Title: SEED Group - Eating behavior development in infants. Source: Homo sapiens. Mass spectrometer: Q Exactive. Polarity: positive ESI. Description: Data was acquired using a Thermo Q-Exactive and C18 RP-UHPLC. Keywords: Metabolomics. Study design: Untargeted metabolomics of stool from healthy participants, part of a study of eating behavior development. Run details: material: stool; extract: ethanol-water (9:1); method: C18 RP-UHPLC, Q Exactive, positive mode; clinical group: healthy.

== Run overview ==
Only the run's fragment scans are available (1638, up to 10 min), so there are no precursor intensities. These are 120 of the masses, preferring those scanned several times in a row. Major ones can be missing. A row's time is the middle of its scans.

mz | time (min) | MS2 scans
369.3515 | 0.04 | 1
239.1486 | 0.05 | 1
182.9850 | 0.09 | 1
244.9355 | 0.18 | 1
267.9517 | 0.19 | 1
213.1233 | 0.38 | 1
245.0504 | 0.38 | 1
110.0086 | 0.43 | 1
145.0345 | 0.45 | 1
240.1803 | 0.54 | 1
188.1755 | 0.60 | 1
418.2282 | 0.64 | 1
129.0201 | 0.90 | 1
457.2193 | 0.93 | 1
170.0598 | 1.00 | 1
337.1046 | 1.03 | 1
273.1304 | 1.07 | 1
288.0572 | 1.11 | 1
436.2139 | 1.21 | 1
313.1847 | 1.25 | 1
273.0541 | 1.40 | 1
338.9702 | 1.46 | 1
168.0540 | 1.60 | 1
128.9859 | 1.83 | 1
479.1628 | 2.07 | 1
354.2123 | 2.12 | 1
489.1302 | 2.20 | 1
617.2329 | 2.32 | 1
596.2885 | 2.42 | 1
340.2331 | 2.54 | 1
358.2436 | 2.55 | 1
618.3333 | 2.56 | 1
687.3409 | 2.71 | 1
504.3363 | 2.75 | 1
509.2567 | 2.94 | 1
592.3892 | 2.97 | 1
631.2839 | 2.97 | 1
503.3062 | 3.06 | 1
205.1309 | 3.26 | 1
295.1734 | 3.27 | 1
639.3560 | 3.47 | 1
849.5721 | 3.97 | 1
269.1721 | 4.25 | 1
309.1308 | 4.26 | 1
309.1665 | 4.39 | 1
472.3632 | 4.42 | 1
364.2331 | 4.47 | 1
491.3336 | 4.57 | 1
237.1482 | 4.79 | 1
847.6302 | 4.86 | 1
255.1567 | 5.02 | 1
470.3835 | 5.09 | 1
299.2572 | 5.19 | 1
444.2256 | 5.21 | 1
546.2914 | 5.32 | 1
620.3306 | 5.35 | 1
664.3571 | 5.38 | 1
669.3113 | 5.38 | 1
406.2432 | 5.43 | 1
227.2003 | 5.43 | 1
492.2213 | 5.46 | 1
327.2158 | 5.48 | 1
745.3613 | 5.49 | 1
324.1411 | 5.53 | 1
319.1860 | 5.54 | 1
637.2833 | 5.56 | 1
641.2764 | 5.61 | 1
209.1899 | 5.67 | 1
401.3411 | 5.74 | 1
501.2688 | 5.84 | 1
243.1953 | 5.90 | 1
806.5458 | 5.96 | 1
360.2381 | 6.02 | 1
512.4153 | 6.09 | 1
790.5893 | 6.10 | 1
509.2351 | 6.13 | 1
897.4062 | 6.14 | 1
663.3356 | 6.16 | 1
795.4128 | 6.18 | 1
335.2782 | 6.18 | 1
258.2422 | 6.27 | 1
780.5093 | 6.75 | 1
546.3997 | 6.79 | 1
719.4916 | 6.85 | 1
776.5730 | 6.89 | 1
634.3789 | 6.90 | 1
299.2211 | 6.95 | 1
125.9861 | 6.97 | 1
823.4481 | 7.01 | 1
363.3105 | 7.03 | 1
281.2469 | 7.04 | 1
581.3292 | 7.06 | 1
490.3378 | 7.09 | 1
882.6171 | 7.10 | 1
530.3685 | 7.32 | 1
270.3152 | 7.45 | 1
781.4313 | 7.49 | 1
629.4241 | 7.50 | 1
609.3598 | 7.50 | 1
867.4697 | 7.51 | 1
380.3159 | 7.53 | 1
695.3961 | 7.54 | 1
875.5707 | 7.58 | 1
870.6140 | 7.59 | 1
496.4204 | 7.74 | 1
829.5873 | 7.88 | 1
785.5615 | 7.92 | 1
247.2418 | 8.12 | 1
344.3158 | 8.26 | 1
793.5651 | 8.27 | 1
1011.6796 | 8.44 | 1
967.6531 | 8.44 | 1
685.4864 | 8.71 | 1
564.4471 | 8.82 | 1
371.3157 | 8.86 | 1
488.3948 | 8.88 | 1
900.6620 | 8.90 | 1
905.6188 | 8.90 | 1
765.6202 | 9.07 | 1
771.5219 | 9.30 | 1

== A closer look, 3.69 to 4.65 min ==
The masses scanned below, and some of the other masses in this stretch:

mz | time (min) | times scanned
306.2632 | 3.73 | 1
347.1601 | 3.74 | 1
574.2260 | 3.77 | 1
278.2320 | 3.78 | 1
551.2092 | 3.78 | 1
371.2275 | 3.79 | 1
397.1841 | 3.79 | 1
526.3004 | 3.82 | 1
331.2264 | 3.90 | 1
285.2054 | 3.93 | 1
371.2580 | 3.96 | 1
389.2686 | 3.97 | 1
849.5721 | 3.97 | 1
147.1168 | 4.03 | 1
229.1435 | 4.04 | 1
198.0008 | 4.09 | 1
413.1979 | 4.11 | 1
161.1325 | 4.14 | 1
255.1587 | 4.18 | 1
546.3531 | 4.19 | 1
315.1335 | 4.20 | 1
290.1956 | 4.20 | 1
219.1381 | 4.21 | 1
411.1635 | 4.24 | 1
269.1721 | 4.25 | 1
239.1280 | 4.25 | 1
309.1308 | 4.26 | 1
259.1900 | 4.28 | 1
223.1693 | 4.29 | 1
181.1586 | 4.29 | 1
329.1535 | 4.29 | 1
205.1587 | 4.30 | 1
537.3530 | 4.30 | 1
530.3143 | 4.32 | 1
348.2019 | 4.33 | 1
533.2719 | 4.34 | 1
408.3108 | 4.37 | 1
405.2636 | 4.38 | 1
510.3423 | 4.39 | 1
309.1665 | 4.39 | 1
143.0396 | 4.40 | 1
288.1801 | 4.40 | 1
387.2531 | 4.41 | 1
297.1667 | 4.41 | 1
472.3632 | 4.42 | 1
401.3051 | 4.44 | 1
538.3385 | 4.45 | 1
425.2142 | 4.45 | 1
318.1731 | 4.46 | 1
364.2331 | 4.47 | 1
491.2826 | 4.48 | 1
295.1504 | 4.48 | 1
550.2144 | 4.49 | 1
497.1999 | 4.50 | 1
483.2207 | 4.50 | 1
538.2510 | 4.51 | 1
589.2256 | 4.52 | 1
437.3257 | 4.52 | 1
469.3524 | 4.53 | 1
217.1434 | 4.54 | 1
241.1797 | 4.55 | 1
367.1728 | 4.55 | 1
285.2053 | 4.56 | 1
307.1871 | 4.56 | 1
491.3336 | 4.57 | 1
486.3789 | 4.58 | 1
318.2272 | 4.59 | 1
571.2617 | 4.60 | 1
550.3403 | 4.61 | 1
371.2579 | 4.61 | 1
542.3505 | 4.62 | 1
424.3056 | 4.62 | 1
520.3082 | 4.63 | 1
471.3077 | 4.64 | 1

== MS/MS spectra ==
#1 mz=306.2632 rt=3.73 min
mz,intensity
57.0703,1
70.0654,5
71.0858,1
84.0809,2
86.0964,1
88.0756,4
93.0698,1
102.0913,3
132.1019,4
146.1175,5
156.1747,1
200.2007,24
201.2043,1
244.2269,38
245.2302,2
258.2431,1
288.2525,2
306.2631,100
Ion formula C16H36NO4+; adduct and structure open. Confidence 0.99.
Annotated peaks: 70.0654 C4H8N+; 84.0809 C5H10N+; 88.0756 C4H10NO+; 102.0913 C5H12NO+; 132.1019 C6H14NO2+ loss of C10H22O2; 146.1175 C7H16NO2+ loss of C9H20O2; 200.2007 C12H26NO+ loss of C4H10O3; 244.2269 C14H30NO2+ loss of C2H6O2; 288.2525 C16H34NO3+ loss of H2O; 306.2631 C16H36NO4+ precursor

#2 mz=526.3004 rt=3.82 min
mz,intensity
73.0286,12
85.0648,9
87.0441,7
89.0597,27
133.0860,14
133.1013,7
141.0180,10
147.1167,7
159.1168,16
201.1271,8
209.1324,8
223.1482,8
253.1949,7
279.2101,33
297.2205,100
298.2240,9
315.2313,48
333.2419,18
Ion C27H44NO9+, likely [M+NH4]+ of C27H40O9; structure open. Confidence 0.97. Likely class: Steroids and steroid derivatives.
Annotated peaks: 73.0286 C3H5O2+; 85.0648 C5H9O+; 87.0441 C4H7O2+; 89.0597 C4H9O2+; 141.0180 C6H5O4+; 147.1167 C11H15+; 159.1168 C12H15+; 201.1271 C14H17O+; 209.1324 C16H17+; 223.1482 C17H19+; 253.1949 C19H25+; 279.2101 C21H27+; 297.2205 C21H29O+; 315.2313 C21H31O2+; 333.2419 C21H33O3+ loss of C6H11NO6

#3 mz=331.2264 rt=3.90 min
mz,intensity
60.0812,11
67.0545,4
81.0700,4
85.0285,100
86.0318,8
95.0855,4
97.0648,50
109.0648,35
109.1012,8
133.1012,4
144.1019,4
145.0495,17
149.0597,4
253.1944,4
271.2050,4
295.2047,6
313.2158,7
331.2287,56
Ion formula C21H31O3+; adduct and structure open. Confidence 1.00. Likely class: Steroids and steroid derivatives.
Annotated peaks: 67.0545 C5H7+; 81.0700 C6H9+; 85.0285 C4H5O2+; 95.0855 C7H11+; 97.0648 C6H9O+; 109.0648 C7H9O+; 109.1012 C8H13+; 149.0597 C9H9O2+ loss of C12H22O; 253.1944 C19H25+ loss of C2H6O3; 271.2050 C19H27O+ loss of C2H4O2; 295.2047 C21H27O+ loss of 2 H2O; 313.2158 C21H29O2+ loss of H2O; 331.2287 C21H31O3+ precursor

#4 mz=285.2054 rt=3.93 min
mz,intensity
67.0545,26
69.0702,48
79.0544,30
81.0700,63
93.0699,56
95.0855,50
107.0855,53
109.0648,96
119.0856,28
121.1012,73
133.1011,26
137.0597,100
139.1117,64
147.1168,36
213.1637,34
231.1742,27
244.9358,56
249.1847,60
Ion C16H29O4+, likely [M+H]+ of C16H28O4; structure open. Confidence 0.82.
Annotated peaks: 67.0545 C5H7+; 69.0702 C5H9+; 79.0544 C6H7+; 81.0700 C6H9+; 93.0699 C7H9+ loss of C9H20O4; 95.0855 C7H11+ loss of C9H18O4; 107.0855 C8H11+ loss of C8H18O4; 109.0648 C7H9O+ loss of C9H20O3; 119.0856 C9H11+; 121.1012 C9H13+ loss of C7H16O4; 137.0597 C8H9O2+; 139.1117 C9H15O+ loss of C7H14O3; 147.1168 C11H15+; 213.1637 C16H21+; 231.1742 C16H23O+ loss of 3 H2O; 249.1847 C16H25O2+ loss of 2 H2O

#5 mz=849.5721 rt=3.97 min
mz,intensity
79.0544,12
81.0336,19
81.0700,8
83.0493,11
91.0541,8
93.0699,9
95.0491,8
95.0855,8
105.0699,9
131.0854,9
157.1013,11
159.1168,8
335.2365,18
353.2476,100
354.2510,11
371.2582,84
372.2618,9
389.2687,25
Ion formula C48H81O12+; adduct and structure open. Confidence 1.00. Likely class: Steroids and steroid derivatives.
Annotated peaks: 79.0544 C6H7+; 81.0336 C5H5O+; 81.0700 C6H9+; 83.0493 C5H7O+; 91.0541 C7H7+; 93.0699 C7H9+; 95.0491 C6H7O+; 95.0855 C7H11+; 105.0699 C8H9+; 131.0854 C10H11+; 157.1013 C12H13+; 159.1168 C12H15+; 335.2365 C24H31O+; 353.2476 C24H33O2+; 371.2582 C24H35O3+; 389.2687 C24H37O4+

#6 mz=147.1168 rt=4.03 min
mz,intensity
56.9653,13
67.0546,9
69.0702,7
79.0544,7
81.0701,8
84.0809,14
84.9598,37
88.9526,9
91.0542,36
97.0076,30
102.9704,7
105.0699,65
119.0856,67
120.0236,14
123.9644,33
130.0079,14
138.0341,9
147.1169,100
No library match. Formula: undetermined. Losses from the precursor: C2H4 to 119.0856, C3H6 to 105.0699, C4H8 to 91.0542, C6H6 to 69.0702. By mass alone: 119.0856 C9H11+, 105.0699 C8H9+, 91.0542 C7H7+, 81.0701 C6H9+, 79.0544 C6H7+, 69.0702 C5H9+, 67.0546 C5H7+. Often a marker: 91.0542 (benzyl or tropylium); isomers are possible.

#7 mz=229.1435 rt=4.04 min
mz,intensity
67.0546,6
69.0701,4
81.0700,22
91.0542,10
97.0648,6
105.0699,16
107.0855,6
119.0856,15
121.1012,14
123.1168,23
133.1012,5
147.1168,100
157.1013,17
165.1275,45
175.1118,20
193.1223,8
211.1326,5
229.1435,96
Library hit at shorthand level: FA 12:2;O2 | C12H20O4 | [M+H]+. The places of the oxygens and of any double bond are not determined. Compound class: fatty acid.
Annotated peaks: 67.0546 C5H7+ loss of C7H14O4; 69.0701 C5H9+ loss of C7H12O4; 81.0700 C6H9+ loss of C6H12O4; 91.0542 C7H7+; 97.0648 C6H9O+ loss of C6H12O3; 105.0699 C8H9+; 107.0855 C8H11+ loss of C4H10O4; 119.0856 C9H11+; 121.1012 C9H13+ loss of C3H8O4; 123.1168 C9H15+ loss of C3H6O4; 147.1168 C11H15+; 157.1013 C12H13+; 165.1275 C11H17O+ loss of CH2O2 + H2O; 175.1118 C12H15O+ loss of 3 H2O; 193.1223 C12H17O2+ loss of 2 H2O; 229.1435 C12H21O4+ precursor

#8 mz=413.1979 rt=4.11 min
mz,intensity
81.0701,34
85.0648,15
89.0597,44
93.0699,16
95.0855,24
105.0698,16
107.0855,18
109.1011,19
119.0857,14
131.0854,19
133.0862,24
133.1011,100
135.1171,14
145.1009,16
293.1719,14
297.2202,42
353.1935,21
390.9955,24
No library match. Formula: undetermined. By mass alone: 145.1009 C11H13+, 135.1171 C10H15+, 131.0854 C10H11+, 119.0857 C9H11+, 109.1011 C8H13+, 107.0855 C8H11+, 105.0698 C8H9+, 95.0855 C7H11+, 93.0699 C7H9+, 89.0597 C4H9O2+, 85.0648 C5H9O+, 81.0701 C6H9+. Often a marker: 89.0597 (polyethylene glycol unit); isomers are possible.

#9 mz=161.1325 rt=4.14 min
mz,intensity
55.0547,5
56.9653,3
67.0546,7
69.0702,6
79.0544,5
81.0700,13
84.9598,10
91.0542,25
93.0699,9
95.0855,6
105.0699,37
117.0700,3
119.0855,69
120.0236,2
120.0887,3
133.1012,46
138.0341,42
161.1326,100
Ion formula C12H17+; adduct and structure open. Possibly formed in the source. Confidence 1.00.
Annotated peaks: 55.0547 C4H7+ loss of C8H10; 67.0546 C5H7+ loss of C7H10; 69.0702 C5H9+ loss of C7H8; 79.0544 C6H7+ loss of C6H10; 81.0700 C6H9+ loss of C6H8; 91.0542 C7H7+ loss of C5H10; 93.0699 C7H9+ loss of C5H8; 95.0855 C7H11+ loss of C5H6; 105.0699 C8H9+ loss of C4H8; 117.0700 C9H9+ loss of C3H8; 119.0855 C9H11+ loss of C3H6; 161.1326 C12H17+ precursor

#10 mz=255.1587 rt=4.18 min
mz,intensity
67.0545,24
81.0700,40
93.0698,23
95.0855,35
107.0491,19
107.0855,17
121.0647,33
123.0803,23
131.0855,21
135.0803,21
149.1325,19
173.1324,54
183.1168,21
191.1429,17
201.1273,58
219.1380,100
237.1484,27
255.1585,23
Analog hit: FA 18:2;O3 | [M+H-H2O]+ | delta -56.0626 | -C4H8. Ion formula C14H23O4+. Treat the relationship as a lead only.
Annotated peaks: 67.0545 C5H7+ loss of C9H16O4; 81.0700 C6H9+ loss of C8H14O4; 93.0698 C7H9+ loss of C7H14O4; 95.0855 C7H11+ loss of C7H12O4; 107.0491 C7H7O+ loss of C7H16O3; 107.0855 C8H11+ loss of C6H12O4; 121.0647 C8H9O+ loss of C6H14O3; 123.0803 C8H11O+ loss of C6H12O3; 131.0855 C10H11+; 135.0803 C9H11O+ loss of C5H12O3; 149.1325 C11H17+ loss of C3H6O4; 173.1324 C13H17+; 183.1168 C14H15+; 201.1273 C14H17O+ loss of 3 H2O; 219.1380 C14H19O2+ loss of 2 H2O; 237.1484 C14H21O3+ loss of H2O; 255.1585 C14H23O4+ precursor

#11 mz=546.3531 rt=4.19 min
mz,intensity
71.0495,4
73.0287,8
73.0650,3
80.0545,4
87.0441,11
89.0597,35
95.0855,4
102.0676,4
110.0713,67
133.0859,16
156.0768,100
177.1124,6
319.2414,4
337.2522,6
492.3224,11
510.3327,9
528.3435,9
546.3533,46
Formula C30H47N3O6, ion [M+H]+. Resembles His-CA (CC(CCC(=O)NC(Cc1c[nH]cn1)C(=O)O)C1CCC2C3C(O)CC4CC(O)CCC4(C)C3CC(O)C12C) but not peak for peak; possibly an isomer. Ambiguous: His-bMCA (CC(CCC(=O)NC(Cc1c[nH]cn1)C(=O)O)C1CCC2C3C(O)C(O)C4CC(O)CCC4(C)C3CCC12C) fits too.
Annotated peaks: 95.0855 C7H11+; 110.0713 C5H8N3+; 156.0768 C6H10N3O2+; 319.2414 C24H31+; 337.2522 C24H33O+; 492.3224 C30H42N3O3+ loss of 3 H2O; 510.3327 C30H44N3O4+ loss of 2 H2O; 528.3435 C30H46N3O5+ loss of H2O; 546.3533 C30H48N3O6+ precursor

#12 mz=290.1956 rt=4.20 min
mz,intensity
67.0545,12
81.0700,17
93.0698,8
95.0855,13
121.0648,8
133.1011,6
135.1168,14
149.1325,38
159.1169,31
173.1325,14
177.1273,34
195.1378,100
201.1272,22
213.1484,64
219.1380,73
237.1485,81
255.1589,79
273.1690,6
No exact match. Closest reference: FA 13:1;O3 ([M+NH4]+ 278.1962), shifted by +12.0000 (+C). Formula C14H24O5, [M+NH4]+. The formula is firmer than the structure.
Annotated peaks: 81.0700 C6H9+; 93.0698 C7H9+; 95.0855 C7H11+ loss of C7H17NO5; 121.0648 C8H9O+; 135.1168 C10H15+; 149.1325 C11H17+; 159.1169 C12H15+; 173.1325 C13H17+; 177.1273 C12H17O+; 195.1378 C12H19O2+; 201.1272 C14H17O+; 213.1484 C12H21O3+ loss of C2H7NO2; 219.1380 C14H19O2+; 237.1485 C14H21O3+ loss of 2 H2O + NH3; 255.1589 C14H23O4+ loss of H2O + NH3

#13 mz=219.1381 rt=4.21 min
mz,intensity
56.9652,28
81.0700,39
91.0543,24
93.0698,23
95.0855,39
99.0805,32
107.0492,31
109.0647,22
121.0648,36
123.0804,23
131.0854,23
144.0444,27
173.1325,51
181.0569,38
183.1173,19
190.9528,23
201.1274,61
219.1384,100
Ion formula C14H19O2+; adduct and structure open. Confidence 1.00.
Annotated peaks: 81.0700 C6H9+ loss of C8H10O2; 91.0543 C7H7+ loss of C7H12O2; 93.0698 C7H9+ loss of C7H10O2; 95.0855 C7H11+ loss of C7H8O2; 99.0805 C6H11O+ loss of C8H8O; 107.0492 C7H7O+ loss of C7H12O; 109.0647 C7H9O+ loss of C7H10O; 121.0648 C8H9O+ loss of C6H10O; 123.0804 C8H11O+ loss of C6H8O; 131.0854 C10H11+ loss of C4H8O2; 173.1325 C13H17+ loss of CH2O2; 183.1173 C14H15+ loss of 2 H2O; 201.1274 C14H17O+ loss of H2O; 219.1384 C14H19O2+ precursor

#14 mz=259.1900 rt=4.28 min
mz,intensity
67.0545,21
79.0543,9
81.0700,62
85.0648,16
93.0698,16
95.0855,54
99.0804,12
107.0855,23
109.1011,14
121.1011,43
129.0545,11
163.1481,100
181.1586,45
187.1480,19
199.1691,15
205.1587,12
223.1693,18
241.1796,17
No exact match. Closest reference: Brassylic acid, O=C(O)CCCCCCCCCCCC(=O)O ([M+H]+ 245.1747), shifted by +14.0157 (+CH2). So [M+H]+ of C14H26O4. The link is tentative.
Annotated peaks: 67.0545 C5H7+ loss of C9H20O4; 79.0543 C6H7+; 81.0700 C6H9+ loss of C8H18O4; 85.0648 C5H9O+ loss of C9H18O3; 93.0698 C7H9+; 95.0855 C7H11+ loss of C7H16O4; 99.0804 C6H11O+ loss of C8H16O3; 107.0855 C8H11+; 109.1011 C8H13+ loss of C6H14O4; 121.1011 C9H13+; 163.1481 C12H19+; 181.1586 C12H21O+ loss of C2H6O3; 187.1480 C14H19+; 199.1691 C12H23O2+ loss of C2H4O2; 205.1587 C14H21O+ loss of 3 H2O; 223.1693 C14H23O2+ loss of 2 H2O; 241.1796 C14H25O3+ loss of H2O

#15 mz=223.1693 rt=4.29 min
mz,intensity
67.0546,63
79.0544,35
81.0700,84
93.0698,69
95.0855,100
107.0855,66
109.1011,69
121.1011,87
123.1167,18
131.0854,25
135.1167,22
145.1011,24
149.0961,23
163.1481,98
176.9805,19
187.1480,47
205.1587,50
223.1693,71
Comes out with scan 14, and together they fit one molecule, C14H26O4, as [M+H]+ there and [M+H-2H2O]+ here. That would make the ion C14H23O2+.
Annotated peaks: 67.0546 C5H7+ loss of C9H16O2; 79.0544 C6H7+ loss of C8H16O2; 81.0700 C6H9+ loss of C8H14O2; 93.0698 C7H9+ loss of C7H14O2; 95.0855 C7H11+ loss of C7H12O2; 107.0855 C8H11+ loss of C6H12O2; 109.1011 C8H13+ loss of C6H10O2; 121.1011 C9H13+ loss of C5H10O2; 123.1167 C9H15+ loss of C5H8O2; 135.1167 C10H15+ loss of C4H8O2; 145.1011 C11H13+; 149.0961 C10H13O+ loss of C4H10O; 163.1481 C12H19+ loss of C2H4O2; 187.1480 C14H19+ loss of 2 H2O; 205.1587 C14H21O+ loss of H2O; 223.1693 C14H23O2+ precursor

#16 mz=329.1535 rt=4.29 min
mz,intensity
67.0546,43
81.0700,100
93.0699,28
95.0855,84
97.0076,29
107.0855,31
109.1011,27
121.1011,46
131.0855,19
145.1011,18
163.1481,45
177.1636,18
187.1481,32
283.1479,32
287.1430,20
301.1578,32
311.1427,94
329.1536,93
Ion formula probably C23H21O2+. Possibly formed in the source. Confidence 0.51.
Annotated peaks: 67.0546 C5H7+; 81.0700 C6H9+; 93.0699 C7H9+; 95.0855 C7H11+; 107.0855 C8H11+; 109.1011 C8H13+; 121.1011 C9H13+; 131.0855 C10H11+ loss of C13H10O2; 145.1011 C11H13+ loss of C12H8O2; 283.1479 C22H19+ loss of CH2O2; 287.1430 C21H19O+ loss of C2H2O; 301.1578 C22H21O+ loss of CO; 311.1427 C23H19O+ loss of H2O; 329.1536 C23H21O2+ precursor

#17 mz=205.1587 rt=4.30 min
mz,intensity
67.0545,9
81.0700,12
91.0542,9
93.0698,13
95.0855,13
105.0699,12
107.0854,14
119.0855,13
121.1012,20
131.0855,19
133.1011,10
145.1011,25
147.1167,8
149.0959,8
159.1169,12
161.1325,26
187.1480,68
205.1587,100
Ion formula C14H21O+; adduct and structure open. Confidence 1.00.
Annotated peaks: 67.0545 C5H7+ loss of C9H14O; 81.0700 C6H9+ loss of C8H12O; 91.0542 C7H7+ loss of C7H14O; 93.0698 C7H9+ loss of C7H12O; 95.0855 C7H11+ loss of C7H10O; 105.0699 C8H9+ loss of C6H12O; 107.0854 C8H11+ loss of C6H10O; 119.0855 C9H11+ loss of C5H10O; 121.1012 C9H13+ loss of C5H8O; 131.0855 C10H11+ loss of C4H10O; 145.1011 C11H13+ loss of C3H8O; 147.1167 C11H15+ loss of C3H6O; 149.0959 C10H13O+ loss of C4H8; 159.1169 C12H15+ loss of C2H6O; 161.1325 C12H17+ loss of C2H4O; 187.1480 C14H19+ loss of H2O; 205.1587 C14H21O+ precursor

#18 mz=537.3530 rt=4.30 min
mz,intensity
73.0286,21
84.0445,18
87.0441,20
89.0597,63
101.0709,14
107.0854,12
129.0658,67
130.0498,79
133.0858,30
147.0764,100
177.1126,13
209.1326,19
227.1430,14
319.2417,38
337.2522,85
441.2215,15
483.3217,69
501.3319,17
C29H48N2O7, [M+H]+: Gln-CA or an isomer (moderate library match). CC(CCC(=O)NC(CCC(N)=O)C(=O)O)C1CCC2C3C(O)CC4CC(O)CCC4(C)C3CC(O)C12C.
Annotated peaks: 84.0445 C4H6NO+; 101.0709 C4H9N2O+; 107.0854 C8H11+; 129.0658 C5H9N2O2+; 130.0498 C5H8NO3+; 147.0764 C5H11N2O3+; 209.1326 C16H17+; 227.1430 C16H19O+; 483.3217 C29H43N2O4+ loss of 3 H2O; 501.3319 C29H45N2O5+ loss of 2 H2O

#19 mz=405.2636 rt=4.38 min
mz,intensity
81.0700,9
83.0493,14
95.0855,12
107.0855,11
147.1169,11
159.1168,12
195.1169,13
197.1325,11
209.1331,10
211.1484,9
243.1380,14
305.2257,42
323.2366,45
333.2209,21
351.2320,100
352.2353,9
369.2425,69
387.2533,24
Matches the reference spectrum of 3a-7,12-diketo-cholanic-acid. Formula C24H36O5, ion [M+H]+, structure CC(CCC(=O)O)C1CCC2C3C(=O)CC4CC(O)CCC4(C)C3CC(=O)C12C. Class: Lipids and lipid-like molecules > Steroids and steroid derivatives.
Annotated peaks: 95.0855 C7H11+; 107.0855 C8H11+; 147.1169 C11H15+; 159.1168 C12H15+; 195.1169 C15H15+; 197.1325 C15H17+; 209.1331 C16H17+; 211.1484 C16H19+ loss of C8H18O5; 243.1380 C16H19O2+ loss of C8H18O3; 305.2257 C23H29+; 323.2366 C23H31O+; 333.2209 C24H29O+; 351.2320 C24H31O2+ loss of 3 H2O; 369.2425 C24H33O3+ loss of 2 H2O; 387.2533 C24H35O4+ loss of H2O

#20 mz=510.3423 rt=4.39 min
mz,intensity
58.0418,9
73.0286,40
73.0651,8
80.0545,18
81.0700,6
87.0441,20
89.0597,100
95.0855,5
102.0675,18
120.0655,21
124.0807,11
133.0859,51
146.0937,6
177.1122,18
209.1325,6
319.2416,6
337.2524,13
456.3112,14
Ion formula probably C28H48NO7+. Confidence 0.63.
Annotated peaks: 73.0286 C3H5O2+; 73.0651 C4H9O+; 81.0700 C6H9+; 87.0441 C4H7O2+; 95.0855 C7H11+; 120.0655 C4H10NO3+; 209.1325 C16H17+; 456.3112 C28H42NO4+ loss of 3 H2O

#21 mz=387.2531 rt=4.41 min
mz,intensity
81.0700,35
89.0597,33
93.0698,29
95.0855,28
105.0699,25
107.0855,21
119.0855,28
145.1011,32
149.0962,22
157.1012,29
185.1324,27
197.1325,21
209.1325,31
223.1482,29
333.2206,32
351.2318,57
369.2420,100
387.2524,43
Comes out with scan 19, and the two masses fit one molecule, C24H36O5, as [M+H]+ there and [M+H-H2O]+ here. That would make the ion C24H35O4+.
Annotated peaks: 81.0700 C6H9+; 93.0698 C7H9+; 95.0855 C7H11+; 105.0699 C8H9+; 107.0855 C8H11+; 119.0855 C9H11+; 145.1011 C11H13+; 157.1012 C12H13+; 185.1324 C14H17+; 197.1325 C15H17+ loss of C9H18O4; 209.1325 C16H17+ loss of C8H18O4; 223.1482 C17H19+ loss of C7H16O4; 333.2206 C24H29O+ loss of 3 H2O; 351.2318 C24H31O2+ loss of 2 H2O; 369.2420 C24H33O3+ loss of H2O; 387.2524 C24H35O4+ precursor

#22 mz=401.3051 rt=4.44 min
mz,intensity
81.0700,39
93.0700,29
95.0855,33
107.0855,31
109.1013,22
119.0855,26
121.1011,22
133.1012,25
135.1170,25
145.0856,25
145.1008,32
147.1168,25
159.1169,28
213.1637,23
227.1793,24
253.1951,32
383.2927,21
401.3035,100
Ion formula C26H41O3+; adduct and structure open. Confidence 1.00. Likely class: Steroids and steroid derivatives.
Annotated peaks: 81.0700 C6H9+; 93.0700 C7H9+; 95.0855 C7H11+; 107.0855 C8H11+; 109.1013 C8H13+; 119.0855 C9H11+; 121.1011 C9H13+; 135.1170 C10H15+; 145.0856 C7H13O3+; 145.1008 C11H13+; 147.1168 C11H15+; 159.1169 C12H15+; 213.1637 C16H21+ loss of C10H20O3; 227.1793 C17H23+ loss of C9H18O3; 253.1951 C19H25+ loss of C7H16O3; 383.2927 C26H39O2+ loss of H2O; 401.3035 C26H41O3+ precursor

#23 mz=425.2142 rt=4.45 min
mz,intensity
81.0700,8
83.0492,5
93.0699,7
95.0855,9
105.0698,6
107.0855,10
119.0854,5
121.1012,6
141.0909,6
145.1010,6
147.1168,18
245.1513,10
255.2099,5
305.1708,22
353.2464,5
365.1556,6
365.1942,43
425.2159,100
Ion C20H34NaO8+, likely [M+Na]+ of C20H34O8; structure open. Confidence 0.97.
Annotated peaks: 81.0700 C6H9+; 83.0492 C5H7O+; 93.0699 C7H9+; 95.0855 C7H11+; 105.0698 C8H9+; 107.0855 C8H11+; 119.0854 C9H11+; 121.1012 C9H13+; 141.0909 C8H13O2+; 145.1010 C11H13+; 147.1168 C11H15+; 245.1513 C14H22NaO2+ loss of C6H12O6; 255.2099 C19H27+; 305.1708 C16H26NaO4+ loss of C4H8O4; 365.1556 C17H26NaO7+ loss of C3H8O; 365.1942 C18H30NaO6+ loss of C2H4O2; 425.2159 C20H34NaO8+ precursor

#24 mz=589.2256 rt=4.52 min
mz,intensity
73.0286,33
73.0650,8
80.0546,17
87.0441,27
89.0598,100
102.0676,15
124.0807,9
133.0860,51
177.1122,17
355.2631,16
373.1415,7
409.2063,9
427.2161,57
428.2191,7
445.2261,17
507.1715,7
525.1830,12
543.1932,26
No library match. Formula: undetermined. By mass alone: 89.0598 C4H9O2+, 87.0441 C4H7O2+, 73.0650 C4H9O+, 73.0286 C3H5O2+. Often a marker: 89.0598 (polyethylene glycol unit); isomers are possible.

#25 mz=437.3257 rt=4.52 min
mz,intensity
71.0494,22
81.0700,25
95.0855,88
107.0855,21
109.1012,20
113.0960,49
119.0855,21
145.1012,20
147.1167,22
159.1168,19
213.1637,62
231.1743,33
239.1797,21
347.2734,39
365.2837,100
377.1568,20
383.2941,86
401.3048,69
Ion C26H45O5+, likely [M+H]+ of C26H44O5; structure open. Confidence 0.78. Likely class: Steroids and steroid derivatives.
Annotated peaks: 71.0494 C4H7O+; 81.0700 C6H9+; 95.0855 C7H11+; 107.0855 C8H11+; 109.1012 C8H13+; 113.0960 C7H13O+; 119.0855 C9H11+; 145.1012 C11H13+; 147.1167 C11H15+; 159.1168 C12H15+; 213.1637 C16H21+; 231.1743 C16H23O+; 239.1797 C18H23+; 347.2734 C26H35+; 365.2837 C26H37O+; 383.2941 C26H39O2+ loss of 3 H2O; 401.3048 C26H41O3+ loss of 2 H2O

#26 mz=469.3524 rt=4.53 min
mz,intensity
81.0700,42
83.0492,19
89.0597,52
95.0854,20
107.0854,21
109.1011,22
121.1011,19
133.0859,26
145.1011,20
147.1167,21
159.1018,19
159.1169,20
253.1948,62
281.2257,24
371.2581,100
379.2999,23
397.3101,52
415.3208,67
Ion formula probably C27H49O6+. Confidence 0.55.
Structure candidates for C27H48O6 [M+H]+, most likely first: Scymnol, CC(CCC(O)C(CO)CO)C1CCC2C3C(O)CC4CC(O)CCC4(C)C3CC(O)C12C: 0.14; 5alpha-cholestane-3beta,4beta,6beta,8,15beta,24-hexaol, CC(C)C(O)CCC(C)C1CC(O)C2C1(C)CCC1C3(C)CCC(O)C(O)C3C(O)CC12O: 0.08; CC(CO)CCCC(C)C1C(O)C(O)C2C3C(O)C(O)C4CC(O)CCC4(C)C3CCC12C: 0.04; 5beta-Dermophol, CC(CCCC(O)(CO)CO)C1CCC2C3C(O)CC4CC(O)CCC4(C)C3CC(O)C12C: 0.04; other: 0.70
Annotated peaks: 81.0700 C6H9+; 83.0492 C5H7O+; 95.0854 C7H11+; 107.0854 C8H11+; 109.1011 C8H13+; 121.1011 C9H13+; 145.1011 C11H13+; 147.1167 C11H15+; 159.1018 C8H15O3+; 159.1169 C12H15+; 253.1948 C19H25+; 371.2581 C24H35O3+; 379.2999 C27H39O+; 397.3101 C27H41O2+; 415.3208 C27H43O3+ loss of 3 H2O

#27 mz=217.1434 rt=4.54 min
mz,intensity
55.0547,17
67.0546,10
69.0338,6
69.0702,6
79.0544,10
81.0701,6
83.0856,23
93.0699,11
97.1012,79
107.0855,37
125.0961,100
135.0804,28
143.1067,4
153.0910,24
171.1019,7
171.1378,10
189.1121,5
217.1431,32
Tentatively azelaic acid monoethyl ester, CCOC(=O)CCCCCCCC(=O)O (C11H20O4, [M+H]+). Confidence 0.54.
Structure candidates for C11H20O4 [M+H]+, most likely first: azelaic acid monoethyl ester, CCOC(=O)CCCCCCCC(=O)O: 0.54; Undecanedioic acid, O=C(O)CCCCCCCCCC(=O)O: 0.03; other: 0.43
Annotated peaks: 55.0547 C4H7+ loss of C7H14O4; 67.0546 C5H7+ loss of C6H14O4; 69.0338 C4H5O+ loss of C7H16O3; 69.0702 C5H9+ loss of C6H12O4; 79.0544 C6H7+; 81.0701 C6H9+ loss of C5H12O4; 83.0856 C6H11+ loss of C5H10O4; 93.0699 C7H9+; 97.1012 C7H13+ loss of C4H8O4; 107.0855 C8H11+; 125.0961 C8H13O+ loss of C3H8O3; 135.0804 C9H11O+; 143.1067 C8H15O2+ loss of C3H6O2; 153.0910 C9H13O2+; 171.1019 C9H15O3+ loss of C2H6O; 171.1378 C10H19O2+ loss of CH2O2; 189.1121 C9H17O4+ loss of C2H4; 217.1431 C11H21O4+ precursor

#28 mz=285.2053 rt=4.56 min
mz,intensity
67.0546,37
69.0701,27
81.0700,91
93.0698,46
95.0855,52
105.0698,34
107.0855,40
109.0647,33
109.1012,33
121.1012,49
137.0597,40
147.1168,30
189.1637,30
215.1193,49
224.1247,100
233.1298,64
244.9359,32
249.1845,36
Ion formula C16H29O4+; adduct and structure open. Confidence 0.97.
Annotated peaks: 67.0546 C5H7+; 69.0701 C5H9+; 81.0700 C6H9+; 93.0698 C7H9+ loss of C9H20O4; 95.0855 C7H11+ loss of C9H18O4; 105.0698 C8H9+; 107.0855 C8H11+ loss of C8H18O4; 109.0647 C7H9O+ loss of C9H20O3; 109.1012 C8H13+ loss of C8H16O4; 121.1012 C9H13+ loss of C7H16O4; 137.0597 C8H9O2+; 147.1168 C11H15+; 189.1637 C14H21+; 249.1845 C16H25O2+ loss of 2 H2O

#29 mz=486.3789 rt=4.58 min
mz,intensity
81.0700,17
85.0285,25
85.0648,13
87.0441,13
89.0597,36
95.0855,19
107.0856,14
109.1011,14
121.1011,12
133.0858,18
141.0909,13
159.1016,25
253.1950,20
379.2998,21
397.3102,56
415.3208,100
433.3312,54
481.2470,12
Ion C27H52NO6+, likely [M+NH4]+ of C27H48O6; structure open. Confidence 0.95. Likely class: Steroids and steroid derivatives.
Annotated peaks: 81.0700 C6H9+; 85.0285 C4H5O2+; 85.0648 C5H9O+; 87.0441 C4H7O2+; 95.0855 C7H11+; 107.0856 C8H11+; 109.1011 C8H13+; 121.1011 C9H13+; 141.0909 C8H13O2+; 159.1016 C8H15O3+; 253.1950 C19H25+; 397.3102 C27H41O2+; 415.3208 C27H43O3+; 433.3312 C27H45O4+ loss of 2 H2O + NH3

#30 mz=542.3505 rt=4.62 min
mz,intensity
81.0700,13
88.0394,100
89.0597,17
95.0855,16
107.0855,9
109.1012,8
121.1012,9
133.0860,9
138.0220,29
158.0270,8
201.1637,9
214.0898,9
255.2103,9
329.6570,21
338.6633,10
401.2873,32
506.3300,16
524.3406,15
Ion C29H52NO6S+, likely [M+H]+ of C29H51NO6S; structure open. Confidence 0.95. Likely class: Steroids and steroid derivatives.
Annotated peaks: 81.0700 C6H9+; 88.0394 C3H6NO2+; 95.0855 C7H11+; 107.0855 C8H11+; 109.1012 C8H13+; 121.1012 C9H13+; 138.0220 C3H8NO3S+; 158.0270 C6H8NO2S+; 201.1637 C15H21+; 214.0898 C10H16NO2S+; 255.2103 C19H27+; 401.2873 C26H41OS+; 506.3300 C29H48NO4S+ loss of 2 H2O; 524.3406 C29H50NO5S+ loss of H2O

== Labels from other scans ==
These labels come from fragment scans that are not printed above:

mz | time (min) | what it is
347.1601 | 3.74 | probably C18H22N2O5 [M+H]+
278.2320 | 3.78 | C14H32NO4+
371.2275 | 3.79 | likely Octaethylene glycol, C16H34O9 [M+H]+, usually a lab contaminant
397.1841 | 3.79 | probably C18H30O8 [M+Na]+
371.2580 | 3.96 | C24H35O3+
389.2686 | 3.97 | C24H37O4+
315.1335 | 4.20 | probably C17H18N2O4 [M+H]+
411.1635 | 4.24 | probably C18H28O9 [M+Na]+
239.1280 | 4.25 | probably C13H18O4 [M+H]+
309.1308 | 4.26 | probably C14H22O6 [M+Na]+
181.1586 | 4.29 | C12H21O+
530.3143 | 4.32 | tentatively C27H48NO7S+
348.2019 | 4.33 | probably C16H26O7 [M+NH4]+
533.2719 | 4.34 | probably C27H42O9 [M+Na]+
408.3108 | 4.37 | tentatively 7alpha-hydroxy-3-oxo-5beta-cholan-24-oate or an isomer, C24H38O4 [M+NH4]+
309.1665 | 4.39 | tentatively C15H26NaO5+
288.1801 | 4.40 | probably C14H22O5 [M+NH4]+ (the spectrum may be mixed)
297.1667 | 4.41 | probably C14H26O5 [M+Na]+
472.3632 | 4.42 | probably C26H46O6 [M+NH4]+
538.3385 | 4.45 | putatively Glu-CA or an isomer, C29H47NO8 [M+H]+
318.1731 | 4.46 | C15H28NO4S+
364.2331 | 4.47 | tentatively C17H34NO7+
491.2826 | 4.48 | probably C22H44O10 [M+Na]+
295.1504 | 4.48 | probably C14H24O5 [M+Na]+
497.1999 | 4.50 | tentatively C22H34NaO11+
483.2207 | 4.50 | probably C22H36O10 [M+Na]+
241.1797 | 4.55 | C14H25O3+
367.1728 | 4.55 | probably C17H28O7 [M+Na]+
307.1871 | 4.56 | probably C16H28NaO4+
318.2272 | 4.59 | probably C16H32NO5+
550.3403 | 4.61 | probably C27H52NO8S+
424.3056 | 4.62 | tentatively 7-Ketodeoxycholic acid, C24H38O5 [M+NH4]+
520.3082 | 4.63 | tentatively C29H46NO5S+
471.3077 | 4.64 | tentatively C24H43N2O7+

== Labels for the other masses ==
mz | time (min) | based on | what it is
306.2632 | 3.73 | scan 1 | C16H36NO4+
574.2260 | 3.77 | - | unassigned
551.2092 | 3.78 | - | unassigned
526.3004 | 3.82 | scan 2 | probably C27H40O9 [M+NH4]+
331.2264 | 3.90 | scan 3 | C21H31O3+
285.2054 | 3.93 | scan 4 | probably C16H28O4 [M+H]+
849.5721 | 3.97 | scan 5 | C48H81O12+
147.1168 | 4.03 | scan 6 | unassigned
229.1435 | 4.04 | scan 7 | putatively FA 12:2;O2, C12H20O4 [M+H]+
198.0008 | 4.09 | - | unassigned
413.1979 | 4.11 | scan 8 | unassigned
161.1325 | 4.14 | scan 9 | C12H17+
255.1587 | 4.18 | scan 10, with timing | probably [M+H-H2O]+ of the molecule that gives 290.1956 (C14H24O5)
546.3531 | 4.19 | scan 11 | tentatively His-CA or an isomer, C30H47N3O6 [M+H]+
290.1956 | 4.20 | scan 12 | probably C14H24O5 [M+NH4]+
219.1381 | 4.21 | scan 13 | C14H19O2+
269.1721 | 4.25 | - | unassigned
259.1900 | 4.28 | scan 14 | probably C14H26O4 [M+H]+
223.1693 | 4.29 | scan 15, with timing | probably [M+H-2H2O]+ of the molecule that gives 259.1900 (C14H26O4)
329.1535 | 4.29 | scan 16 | tentatively C23H21O2+
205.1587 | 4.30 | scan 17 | C14H21O+
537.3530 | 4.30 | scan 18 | tentatively Gln-CA or an isomer, C29H48N2O7 [M+H]+
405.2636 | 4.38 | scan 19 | putatively 3a-7,12-diketo-cholanic-acid, C24H36O5 [M+H]+
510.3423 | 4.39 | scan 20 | tentatively C28H48NO7+
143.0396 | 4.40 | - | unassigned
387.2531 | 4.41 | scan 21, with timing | probably [M+H-H2O]+ of the molecule that gives 405.2636 (putatively 3a-7,12-diketo-cholanic-acid)
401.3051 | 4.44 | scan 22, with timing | probably [M+H-2H2O]+ of the molecule that gives 437.3257 (C26H44O5)
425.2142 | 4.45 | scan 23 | probably C20H34O8 [M+Na]+
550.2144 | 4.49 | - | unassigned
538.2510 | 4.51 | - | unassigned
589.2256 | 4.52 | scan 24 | unassigned
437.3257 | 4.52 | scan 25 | probably C26H44O5 [M+H]+
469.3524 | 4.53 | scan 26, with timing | probably [M+H]+ of the molecule that gives 486.3789 (C27H48O6)
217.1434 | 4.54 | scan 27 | tentatively azelaic acid monoethyl ester, C11H20O4 [M+H]+
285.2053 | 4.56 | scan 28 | C16H29O4+
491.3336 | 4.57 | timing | probably [M+Na]+ of the molecule that gives 486.3789 (C27H48O6)
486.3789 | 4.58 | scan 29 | probably C27H48O6 [M+NH4]+
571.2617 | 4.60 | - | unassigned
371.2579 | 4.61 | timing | probably [M+H-2H2O]+ of the molecule that gives 424.3056 (tentatively 7-Ketodeoxycholic acid)
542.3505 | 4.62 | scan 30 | probably C29H51NO6S [M+H]+

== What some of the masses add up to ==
- At 4.20 min, 2 masses probably come from one molecule, C14H24O5: 290.1956 [M+NH4]+ and 255.1587 [M+H-H2O]+.
- At 4.28 min, 2 masses probably come from one molecule, C14H26O4: 259.1900 [M+H]+ and 223.1693 [M+H-2H2O]+.
- At 4.38 min, 2 masses probably come from one molecule, putatively 3a-7,12-diketo-cholanic-acid (C24H36O5): 405.2636 [M+H]+ and 387.2531 [M+H-H2O]+.
- At 4.52 min, 2 masses probably come from one molecule, C26H44O5: 437.3257 [M+H]+ and 401.3051 [M+H-2H2O]+.
- At 4.58 min, 3 masses probably come from one molecule, C27H48O6: 486.3789 [M+NH4]+, 469.3524 [M+H]+ and 491.3336 [M+Na]+.
- At 4.62 min, 2 masses probably come from one molecule, tentatively 7-Ketodeoxycholic acid (C24H38O5): 424.3056 [M+NH4]+ and 371.2579 [M+H-2H2O]+.